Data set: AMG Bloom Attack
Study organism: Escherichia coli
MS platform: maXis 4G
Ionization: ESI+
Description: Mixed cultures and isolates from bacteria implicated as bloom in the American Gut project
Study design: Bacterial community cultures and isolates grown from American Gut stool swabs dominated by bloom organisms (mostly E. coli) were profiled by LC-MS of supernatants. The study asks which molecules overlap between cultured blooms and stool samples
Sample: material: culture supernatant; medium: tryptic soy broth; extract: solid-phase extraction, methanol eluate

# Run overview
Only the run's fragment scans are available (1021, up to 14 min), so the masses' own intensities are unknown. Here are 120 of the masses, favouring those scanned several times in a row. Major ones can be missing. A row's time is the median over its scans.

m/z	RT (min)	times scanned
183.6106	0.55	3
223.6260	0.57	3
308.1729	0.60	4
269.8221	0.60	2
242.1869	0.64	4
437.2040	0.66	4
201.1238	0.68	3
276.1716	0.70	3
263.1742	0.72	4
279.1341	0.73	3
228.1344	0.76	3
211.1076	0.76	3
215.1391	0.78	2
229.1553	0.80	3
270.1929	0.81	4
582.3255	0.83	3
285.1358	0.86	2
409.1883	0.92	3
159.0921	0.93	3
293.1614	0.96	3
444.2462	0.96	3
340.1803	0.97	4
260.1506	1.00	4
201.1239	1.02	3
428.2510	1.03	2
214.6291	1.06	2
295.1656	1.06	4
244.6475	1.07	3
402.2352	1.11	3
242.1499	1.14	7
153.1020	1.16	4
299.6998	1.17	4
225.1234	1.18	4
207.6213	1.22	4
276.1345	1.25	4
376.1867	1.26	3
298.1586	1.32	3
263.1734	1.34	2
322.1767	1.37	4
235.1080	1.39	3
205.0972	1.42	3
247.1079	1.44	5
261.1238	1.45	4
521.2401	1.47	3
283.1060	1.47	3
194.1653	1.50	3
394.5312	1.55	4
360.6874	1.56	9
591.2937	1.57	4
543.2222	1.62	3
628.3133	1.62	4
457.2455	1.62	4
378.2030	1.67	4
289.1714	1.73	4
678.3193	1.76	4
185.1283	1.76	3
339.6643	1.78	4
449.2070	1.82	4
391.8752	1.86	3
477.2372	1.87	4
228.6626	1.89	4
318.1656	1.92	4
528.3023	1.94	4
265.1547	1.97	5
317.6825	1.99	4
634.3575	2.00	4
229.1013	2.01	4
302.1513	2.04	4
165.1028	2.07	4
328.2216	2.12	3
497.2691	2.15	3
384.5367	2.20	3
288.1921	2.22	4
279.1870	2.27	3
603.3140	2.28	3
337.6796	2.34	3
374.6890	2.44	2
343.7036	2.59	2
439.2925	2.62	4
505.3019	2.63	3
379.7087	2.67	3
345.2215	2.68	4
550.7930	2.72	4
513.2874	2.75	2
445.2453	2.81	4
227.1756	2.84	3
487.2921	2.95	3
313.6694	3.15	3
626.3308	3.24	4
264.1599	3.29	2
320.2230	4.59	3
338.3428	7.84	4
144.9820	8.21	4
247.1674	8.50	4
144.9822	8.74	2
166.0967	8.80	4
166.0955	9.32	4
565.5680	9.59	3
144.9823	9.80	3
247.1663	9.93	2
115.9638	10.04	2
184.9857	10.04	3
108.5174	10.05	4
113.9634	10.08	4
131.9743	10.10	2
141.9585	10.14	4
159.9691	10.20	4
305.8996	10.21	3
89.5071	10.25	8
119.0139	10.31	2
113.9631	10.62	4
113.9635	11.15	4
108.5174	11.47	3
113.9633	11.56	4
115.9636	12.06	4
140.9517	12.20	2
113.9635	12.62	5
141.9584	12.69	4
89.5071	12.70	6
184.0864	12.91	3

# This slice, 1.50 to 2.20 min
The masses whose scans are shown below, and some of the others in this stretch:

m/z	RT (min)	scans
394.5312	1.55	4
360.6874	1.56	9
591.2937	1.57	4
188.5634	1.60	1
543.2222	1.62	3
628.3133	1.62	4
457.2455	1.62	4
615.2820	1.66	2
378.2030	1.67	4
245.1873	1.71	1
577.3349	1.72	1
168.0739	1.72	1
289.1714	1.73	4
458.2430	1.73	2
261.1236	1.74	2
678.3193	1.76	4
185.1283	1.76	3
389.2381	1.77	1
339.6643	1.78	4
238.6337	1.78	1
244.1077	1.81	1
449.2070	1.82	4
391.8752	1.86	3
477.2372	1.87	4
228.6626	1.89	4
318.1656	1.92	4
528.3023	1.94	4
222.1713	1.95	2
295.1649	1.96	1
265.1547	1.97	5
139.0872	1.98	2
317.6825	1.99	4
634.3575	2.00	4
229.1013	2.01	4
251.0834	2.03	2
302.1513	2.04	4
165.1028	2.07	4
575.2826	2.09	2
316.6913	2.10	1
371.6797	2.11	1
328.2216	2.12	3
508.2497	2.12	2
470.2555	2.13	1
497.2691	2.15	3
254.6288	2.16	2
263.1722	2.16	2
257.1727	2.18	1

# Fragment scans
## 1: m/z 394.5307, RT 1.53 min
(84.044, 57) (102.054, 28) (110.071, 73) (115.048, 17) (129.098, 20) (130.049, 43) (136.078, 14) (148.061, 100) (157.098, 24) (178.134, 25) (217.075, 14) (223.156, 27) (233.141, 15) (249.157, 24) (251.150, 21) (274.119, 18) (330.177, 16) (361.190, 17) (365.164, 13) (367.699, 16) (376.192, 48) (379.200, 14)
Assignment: Fragments with one fitting formula: 102.054 C4H8NO2+.

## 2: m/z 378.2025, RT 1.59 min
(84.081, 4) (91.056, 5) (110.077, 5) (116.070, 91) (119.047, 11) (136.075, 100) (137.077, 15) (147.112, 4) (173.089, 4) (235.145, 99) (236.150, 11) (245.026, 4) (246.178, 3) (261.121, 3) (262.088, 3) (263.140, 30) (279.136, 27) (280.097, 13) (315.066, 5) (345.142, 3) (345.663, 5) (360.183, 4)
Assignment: Ion C19H28N3O5+, likely [M+H]+ of C19H27N3O5; structure open. Class: Carboxylic acids and derivatives.
Structure candidates for C19H27N3O5 [M+H]+, most likely first:
  Val-Tyr-Pro, CC(C)C(N)C(=O)NC(Cc1ccc(O)cc1)C(=O)N1CCCC1C(=O)O: 0.27
  Tyr-Val-Pro, CC(C)C(NC(=O)C(N)Cc1ccc(O)cc1)C(=O)N1CCCC1C(=O)O: 0.20
  not listed: 0.53
Assigned peaks:
  84.081: C5H10N+
  91.056: C7H7+
  116.070: C5H10NO2+
  136.075: C8H10NO+
  147.112: C6H15N2O2+
  235.145: C13H19N2O2+
  263.140: C14H19N2O3+
  279.136: C14H19N2O4+ (C5H9NO lost)

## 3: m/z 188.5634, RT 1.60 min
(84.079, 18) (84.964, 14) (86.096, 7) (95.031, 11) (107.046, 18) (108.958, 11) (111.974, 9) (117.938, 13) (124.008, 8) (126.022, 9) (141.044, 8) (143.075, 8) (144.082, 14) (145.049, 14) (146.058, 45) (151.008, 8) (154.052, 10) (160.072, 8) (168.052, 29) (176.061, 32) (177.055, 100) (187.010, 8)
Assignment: Unknown.

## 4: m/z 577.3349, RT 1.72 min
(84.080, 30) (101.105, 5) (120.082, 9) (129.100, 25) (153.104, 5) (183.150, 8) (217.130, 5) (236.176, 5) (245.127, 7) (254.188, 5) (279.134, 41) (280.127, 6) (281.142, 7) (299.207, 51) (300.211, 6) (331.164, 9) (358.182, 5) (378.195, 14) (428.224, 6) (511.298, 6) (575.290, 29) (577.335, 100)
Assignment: Ion C28H45N6O7+, likely [M+H]+ of C28H44N6O7; structure open. A better scan would help confirm this.
Assigned peaks:
  84.080: C5H10N+
  120.082: C8H10N+
  153.104: C8H13N2O+
  183.150: C10H19N2O+
  217.130: C8H17N4O3+
  236.176: C13H22N3O+
  245.127: C14H17N2O2+
  281.142: C16H17N4O+
  299.207: C14H27N4O3+
  358.182: C17H28NO7+
  378.195: C14H28N5O7+
  511.298: C27H39N6O4+
  577.335: C28H45N6O7+ (precursor)

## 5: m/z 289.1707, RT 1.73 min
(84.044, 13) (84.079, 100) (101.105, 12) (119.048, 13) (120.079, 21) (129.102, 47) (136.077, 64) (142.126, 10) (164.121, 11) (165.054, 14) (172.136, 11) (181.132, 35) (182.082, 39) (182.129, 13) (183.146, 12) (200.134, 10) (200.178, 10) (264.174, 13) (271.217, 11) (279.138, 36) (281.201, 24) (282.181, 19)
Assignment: Fragments with one fitting formula: 84.079 C5H10N+.

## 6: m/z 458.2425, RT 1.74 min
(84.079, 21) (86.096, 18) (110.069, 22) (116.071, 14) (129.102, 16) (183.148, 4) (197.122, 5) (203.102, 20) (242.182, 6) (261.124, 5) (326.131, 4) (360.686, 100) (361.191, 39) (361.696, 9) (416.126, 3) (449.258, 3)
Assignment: Fragments with one fitting formula: 116.071 C5H10NO2+, 86.096 C5H12N+, 84.079 C5H10N+.

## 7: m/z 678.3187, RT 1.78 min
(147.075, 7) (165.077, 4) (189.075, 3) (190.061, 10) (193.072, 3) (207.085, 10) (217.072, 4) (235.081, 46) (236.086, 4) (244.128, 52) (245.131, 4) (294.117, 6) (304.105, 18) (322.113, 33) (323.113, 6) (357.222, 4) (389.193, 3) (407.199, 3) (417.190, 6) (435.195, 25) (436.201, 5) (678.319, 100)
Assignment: Ion formula probably C29H44N9O10+.
Assigned peaks:
  190.061: C9H8N3O2+
  678.319: C29H44N9O10+ (precursor)

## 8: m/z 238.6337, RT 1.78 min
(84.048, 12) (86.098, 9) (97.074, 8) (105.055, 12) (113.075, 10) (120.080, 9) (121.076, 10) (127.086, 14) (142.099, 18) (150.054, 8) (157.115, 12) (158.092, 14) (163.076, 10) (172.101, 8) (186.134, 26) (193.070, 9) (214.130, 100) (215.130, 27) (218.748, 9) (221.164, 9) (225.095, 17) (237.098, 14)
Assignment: Unknown.

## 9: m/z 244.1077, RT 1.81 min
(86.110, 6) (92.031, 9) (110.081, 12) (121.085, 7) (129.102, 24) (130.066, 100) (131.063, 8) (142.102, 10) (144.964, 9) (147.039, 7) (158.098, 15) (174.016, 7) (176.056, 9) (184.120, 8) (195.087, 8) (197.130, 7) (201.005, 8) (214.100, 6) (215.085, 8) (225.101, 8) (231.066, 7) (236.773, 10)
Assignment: Ion formula probably C13H14N3O2+. A better scan would help confirm this.
Assigned peaks:
  130.066: C9H8N+
  158.098: C11H12N+ (C2H2N2O2 lost)

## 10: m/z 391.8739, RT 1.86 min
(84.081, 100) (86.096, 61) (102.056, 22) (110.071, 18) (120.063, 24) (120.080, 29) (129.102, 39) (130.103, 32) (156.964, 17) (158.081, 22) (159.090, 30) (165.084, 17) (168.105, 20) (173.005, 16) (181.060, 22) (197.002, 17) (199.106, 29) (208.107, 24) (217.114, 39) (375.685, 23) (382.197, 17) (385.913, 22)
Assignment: Fragments with one fitting formula: 102.056 C4H8NO2+, 86.096 C5H12N+, 84.081 C5H10N+.

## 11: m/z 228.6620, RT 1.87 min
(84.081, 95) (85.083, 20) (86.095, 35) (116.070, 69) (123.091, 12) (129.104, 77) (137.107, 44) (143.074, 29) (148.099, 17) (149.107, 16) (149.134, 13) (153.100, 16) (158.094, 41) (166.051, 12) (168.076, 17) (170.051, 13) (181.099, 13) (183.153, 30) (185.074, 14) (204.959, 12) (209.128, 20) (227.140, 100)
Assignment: Unassigned.

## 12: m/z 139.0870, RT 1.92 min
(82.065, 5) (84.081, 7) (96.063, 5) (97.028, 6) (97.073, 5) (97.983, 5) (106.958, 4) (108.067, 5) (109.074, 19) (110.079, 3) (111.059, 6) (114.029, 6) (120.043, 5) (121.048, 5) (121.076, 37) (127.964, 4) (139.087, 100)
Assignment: Ion C7H11N2O+, likely [M+H]+ of C7H10N2O; structure open.

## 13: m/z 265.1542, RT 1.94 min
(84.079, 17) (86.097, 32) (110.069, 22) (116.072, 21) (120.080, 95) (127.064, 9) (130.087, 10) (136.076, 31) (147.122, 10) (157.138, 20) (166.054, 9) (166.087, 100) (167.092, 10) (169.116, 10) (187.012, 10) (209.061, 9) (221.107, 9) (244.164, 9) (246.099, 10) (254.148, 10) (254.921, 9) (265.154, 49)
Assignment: Ion C14H21N2O3+, likely [M+H]+ of C14H20N2O3; structure open. A better scan would help confirm this.
Assigned peaks:
  86.097: C5H12N+
  116.072: C5H10NO2+
  120.080: C8H10N+
  130.087: C6H12NO2+
  136.076: C8H10NO+
  166.087: C9H12NO2+ (C5H9NO lost)
  265.154: C14H21N2O3+ (precursor)

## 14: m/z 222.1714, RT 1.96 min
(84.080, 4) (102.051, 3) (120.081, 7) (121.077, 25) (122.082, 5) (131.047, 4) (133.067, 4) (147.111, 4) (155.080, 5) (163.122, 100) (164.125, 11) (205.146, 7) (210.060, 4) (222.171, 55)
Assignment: Ion C11H20N5+, likely [M+H]+ of C11H19N5; structure open.
Assigned peaks:
  84.080: C5H10N+
  120.081: C8H10N+
  121.077: C7H9N2+
  163.122: C10H15N2+ (CH5N3 lost)
  205.146: C11H17N4+ (NH3 lost)
  222.171: C11H20N5+ (precursor)

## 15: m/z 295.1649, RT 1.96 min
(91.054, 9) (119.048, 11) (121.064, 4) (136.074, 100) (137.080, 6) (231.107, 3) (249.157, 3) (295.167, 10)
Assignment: [M+H]+ of H-Tyr-Leu-OH (C15H22N2O4); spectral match. CC(C)CC(NC(=O)C(N)Cc1ccc(O)cc1)C(=O)O Could also be H-Tyr-Ile-OH (CCC(C)C(NC(=O)C(N)Cc1ccc(O)cc1)C(=O)O). Belongs to Organic acids and derivatives > Carboxylic acids and derivatives.
Assigned peaks:
  91.054: C7H7+
  119.048: C8H7O+
  121.064: C8H9O+
  136.074: C8H10NO+
  295.167: C15H23N2O4+ (precursor)

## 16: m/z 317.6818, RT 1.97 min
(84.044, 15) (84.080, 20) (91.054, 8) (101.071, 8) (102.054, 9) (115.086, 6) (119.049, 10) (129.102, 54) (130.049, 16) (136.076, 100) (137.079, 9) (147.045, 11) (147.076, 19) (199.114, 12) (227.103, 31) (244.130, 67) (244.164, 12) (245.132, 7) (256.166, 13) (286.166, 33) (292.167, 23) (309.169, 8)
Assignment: Fragments with one fitting formula: 115.086 C5H11N2O+, 102.054 C4H8NO2+, 101.071 C4H9N2O+, 84.080 C5H10N+.

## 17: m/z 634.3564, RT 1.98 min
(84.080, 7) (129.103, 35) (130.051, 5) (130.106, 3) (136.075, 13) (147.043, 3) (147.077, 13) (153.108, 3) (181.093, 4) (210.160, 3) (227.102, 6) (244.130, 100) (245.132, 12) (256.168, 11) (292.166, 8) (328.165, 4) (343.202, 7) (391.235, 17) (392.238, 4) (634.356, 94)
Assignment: Ion C30H48N7O8+, likely [M+H]+ of C30H47N7O8; structure open. Class: Carboxylic acids and derivatives.
Structure candidates for C30H47N7O8 [M+H]+, most likely first:
  CC(C)C(NC(=O)C(CCCCN)NC(=O)C(N)Cc1ccc(O)cc1)C(=O)N1CCCC1C(=O)NC(CCC(N)=O)C(=O)O (in silico): 0.21
  CC(C)C(NC(=O)C(Cc1ccc(O)cc1)NC(=O)C(N)CCCCN)C(=O)N1CCCC1C(=O)NC(CCC(N)=O)C(=O)O (in silico): 0.04
  not listed: 0.75
Assigned peaks:
  84.080: C5H10N+
  129.103: C6H13N2O+
  130.051: C5H8NO3+
  136.075: C8H10NO+
  147.077: C5H11N2O3+
  181.093: C4H13N4O4+
  292.166: C15H22N3O3+
  634.356: C30H48N7O8+ (precursor)

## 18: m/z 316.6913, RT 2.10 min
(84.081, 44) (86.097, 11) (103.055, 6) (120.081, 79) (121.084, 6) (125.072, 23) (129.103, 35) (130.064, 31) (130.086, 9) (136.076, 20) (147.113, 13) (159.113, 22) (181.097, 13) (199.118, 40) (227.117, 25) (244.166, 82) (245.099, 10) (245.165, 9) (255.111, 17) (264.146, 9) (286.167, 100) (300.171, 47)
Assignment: Fragments with one fitting formula: 86.097 C5H12N+, 84.081 C5H10N+.

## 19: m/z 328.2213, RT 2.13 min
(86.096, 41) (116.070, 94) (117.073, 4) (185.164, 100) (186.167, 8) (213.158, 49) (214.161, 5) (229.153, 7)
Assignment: Ion C16H30N3O4+, likely [M+H]+ of C16H29N3O4; structure open. Class: Carboxylic acids and derivatives.
Structure candidates for C16H29N3O4 [M+H]+, most likely first:
  Val-Leu-Pro, CC(C)CC(NC(=O)C(N)C(C)C)C(=O)N1CCCC1C(=O)O: 0.29
  Val-Ile-Pro, CCC(C)C(NC(=O)C(N)C(C)C)C(=O)N1CCCC1C(=O)O: 0.14
  Ile-Val-Pro, CCC(C)C(N)C(=O)NC(C(=O)N1CCCC1C(=O)O)C(C)C: 0.06
  Leu-Val-Pro, CC(C)CC(N)C(=O)NC(C(=O)N1CCCC1C(=O)O)C(C)C: 0.05
  not listed: 0.46
Assigned peaks:
  86.096: C5H12N+
  116.070: C5H10NO2+
  185.164: C10H21N2O+
  213.158: C11H21N2O2+
  229.153: C11H21N2O3+ (C5H9NO lost)

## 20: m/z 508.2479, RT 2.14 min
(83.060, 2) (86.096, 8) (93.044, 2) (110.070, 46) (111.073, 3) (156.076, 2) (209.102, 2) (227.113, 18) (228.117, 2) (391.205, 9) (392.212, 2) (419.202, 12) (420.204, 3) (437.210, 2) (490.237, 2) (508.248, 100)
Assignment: Ion C22H34N7O7+, likely [M+H]+ of C22H33N7O7; structure open. Class: Polypeptides.
Structure candidates for C22H33N7O7 [M+H]+, most likely first:
  CC(C)CC(NC(=O)CNC(=O)C1CCC(=O)N1)C(=O)NC(Cc1cnc[nH]1)C(=O)NC(C)C(=O)O (in silico): 0.07
  CCC(C)C(NC(=O)CNC(=O)C1CCC(=O)N1)C(=O)NC(Cc1cnc[nH]1)C(=O)NC(C)C(=O)O (in silico): 0.05
  not listed: 0.88
Assigned peaks:
  83.060: C4H7N2+
  86.096: C5H12N+
  110.070: C5H8N3+
  419.202: C19H27N6O5+ (C3H7NO2 lost)
  437.210: C19H29N6O6+ (C3H5NO lost)
  490.237: C22H32N7O6+ (H2O lost)
  508.248: C22H34N7O7+ (precursor)

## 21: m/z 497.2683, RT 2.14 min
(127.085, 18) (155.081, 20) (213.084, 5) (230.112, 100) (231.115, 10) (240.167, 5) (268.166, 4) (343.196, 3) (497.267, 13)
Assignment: Tentatively CCC(C)C(NC(=O)C1CCCN1C(=O)CN)C(=O)N1CCCC1C(=O)NC(CC(N)=O)C(=O)O or a related isomer (C22H36N6O7, [M+H]+). Class: Polypeptides.
Assigned peaks:
  155.081: C7H11N2O2+
  213.084: C4H13N4O6+
  230.112: C9H16N3O4+
  240.167: C7H22N5O4+
  268.166: C13H22N3O3+
  497.267: C22H37N6O7+ (precursor)

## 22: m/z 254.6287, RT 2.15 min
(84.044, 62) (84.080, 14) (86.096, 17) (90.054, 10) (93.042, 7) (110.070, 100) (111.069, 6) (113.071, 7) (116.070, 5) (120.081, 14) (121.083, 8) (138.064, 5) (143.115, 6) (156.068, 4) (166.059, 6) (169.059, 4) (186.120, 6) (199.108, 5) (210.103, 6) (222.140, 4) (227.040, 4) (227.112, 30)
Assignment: No confident match or formula.

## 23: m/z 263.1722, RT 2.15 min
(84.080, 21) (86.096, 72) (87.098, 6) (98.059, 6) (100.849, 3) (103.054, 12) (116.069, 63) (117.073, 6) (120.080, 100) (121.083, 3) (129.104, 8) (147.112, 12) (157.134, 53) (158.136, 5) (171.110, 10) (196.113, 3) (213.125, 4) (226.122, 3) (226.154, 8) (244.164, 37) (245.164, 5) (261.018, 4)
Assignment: Fragments with one fitting formula: 129.104 C6H13N2O+, 116.069 C5H10NO2+, 86.096 C5H12N+, 84.080 C5H10N+.

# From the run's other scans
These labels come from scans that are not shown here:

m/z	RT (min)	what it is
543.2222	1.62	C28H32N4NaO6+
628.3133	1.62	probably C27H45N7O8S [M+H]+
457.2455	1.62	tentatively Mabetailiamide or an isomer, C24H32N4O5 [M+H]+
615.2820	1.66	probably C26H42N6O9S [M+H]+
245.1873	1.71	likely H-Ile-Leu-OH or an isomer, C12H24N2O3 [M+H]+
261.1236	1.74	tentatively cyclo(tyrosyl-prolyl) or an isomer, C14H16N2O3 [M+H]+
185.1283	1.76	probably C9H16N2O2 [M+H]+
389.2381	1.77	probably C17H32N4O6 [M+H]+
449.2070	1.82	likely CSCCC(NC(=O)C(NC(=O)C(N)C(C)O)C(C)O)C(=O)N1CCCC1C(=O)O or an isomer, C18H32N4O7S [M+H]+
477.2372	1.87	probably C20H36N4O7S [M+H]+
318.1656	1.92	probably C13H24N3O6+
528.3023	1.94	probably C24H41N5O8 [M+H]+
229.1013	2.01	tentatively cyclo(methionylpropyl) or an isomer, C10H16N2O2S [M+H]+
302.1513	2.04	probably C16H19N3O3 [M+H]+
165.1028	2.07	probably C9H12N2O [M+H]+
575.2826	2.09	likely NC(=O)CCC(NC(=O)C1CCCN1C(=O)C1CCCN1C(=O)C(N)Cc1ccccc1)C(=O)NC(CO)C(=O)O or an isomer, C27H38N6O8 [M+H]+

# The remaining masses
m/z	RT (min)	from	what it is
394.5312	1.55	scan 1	not assigned
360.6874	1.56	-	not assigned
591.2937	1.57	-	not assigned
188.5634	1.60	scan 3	not assigned
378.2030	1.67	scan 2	probably C19H27N3O5 [M+H]+
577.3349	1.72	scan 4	probably C28H44N6O7 [M+H]+
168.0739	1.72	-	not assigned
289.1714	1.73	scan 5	not assigned
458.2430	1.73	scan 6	not assigned
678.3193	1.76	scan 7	tentatively C29H44N9O10+
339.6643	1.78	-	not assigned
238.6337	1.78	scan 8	not assigned
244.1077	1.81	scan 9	tentatively C13H14N3O2+
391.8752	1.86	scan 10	not assigned
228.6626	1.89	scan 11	not assigned
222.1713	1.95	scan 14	probably C11H19N5 [M+H]+
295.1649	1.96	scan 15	putatively H-Tyr-Leu-OH or an isomer, C15H22N2O4 [M+H]+
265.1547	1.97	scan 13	probably C14H20N2O3 [M+H]+
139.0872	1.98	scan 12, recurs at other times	probably C7H10N2O [M+H]+ (perhaps background, or a peak's tail)
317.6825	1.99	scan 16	not assigned
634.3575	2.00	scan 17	probably C30H47N7O8 [M+H]+
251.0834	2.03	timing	probably [M+Na]+ of the molecule that gives 229.1013 (tentatively cyclo(methionylpropyl) or an isomer)
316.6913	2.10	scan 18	not assigned
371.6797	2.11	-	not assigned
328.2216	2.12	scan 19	probably C16H29N3O4 [M+H]+
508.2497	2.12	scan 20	probably C22H33N7O7 [M+H]+
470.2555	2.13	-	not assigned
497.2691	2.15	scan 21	tentatively CCC(C)C(NC(=O)C1CCCN1C(=O)CN)C(=O)N1CCCC1C(=O)NC(CC(N)=O)C(=O)O or an isomer, C22H36N6O7 [M+H]+
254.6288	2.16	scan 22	not assigned
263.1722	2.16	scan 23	not assigned
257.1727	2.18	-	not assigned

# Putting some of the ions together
- At 2.01 min, 2 masses probably come from one molecule, tentatively cyclo(methionylpropyl) or an isomer (C10H16N2O2S): 229.1013 [M+H]+ and 251.0834 [M+Na]+.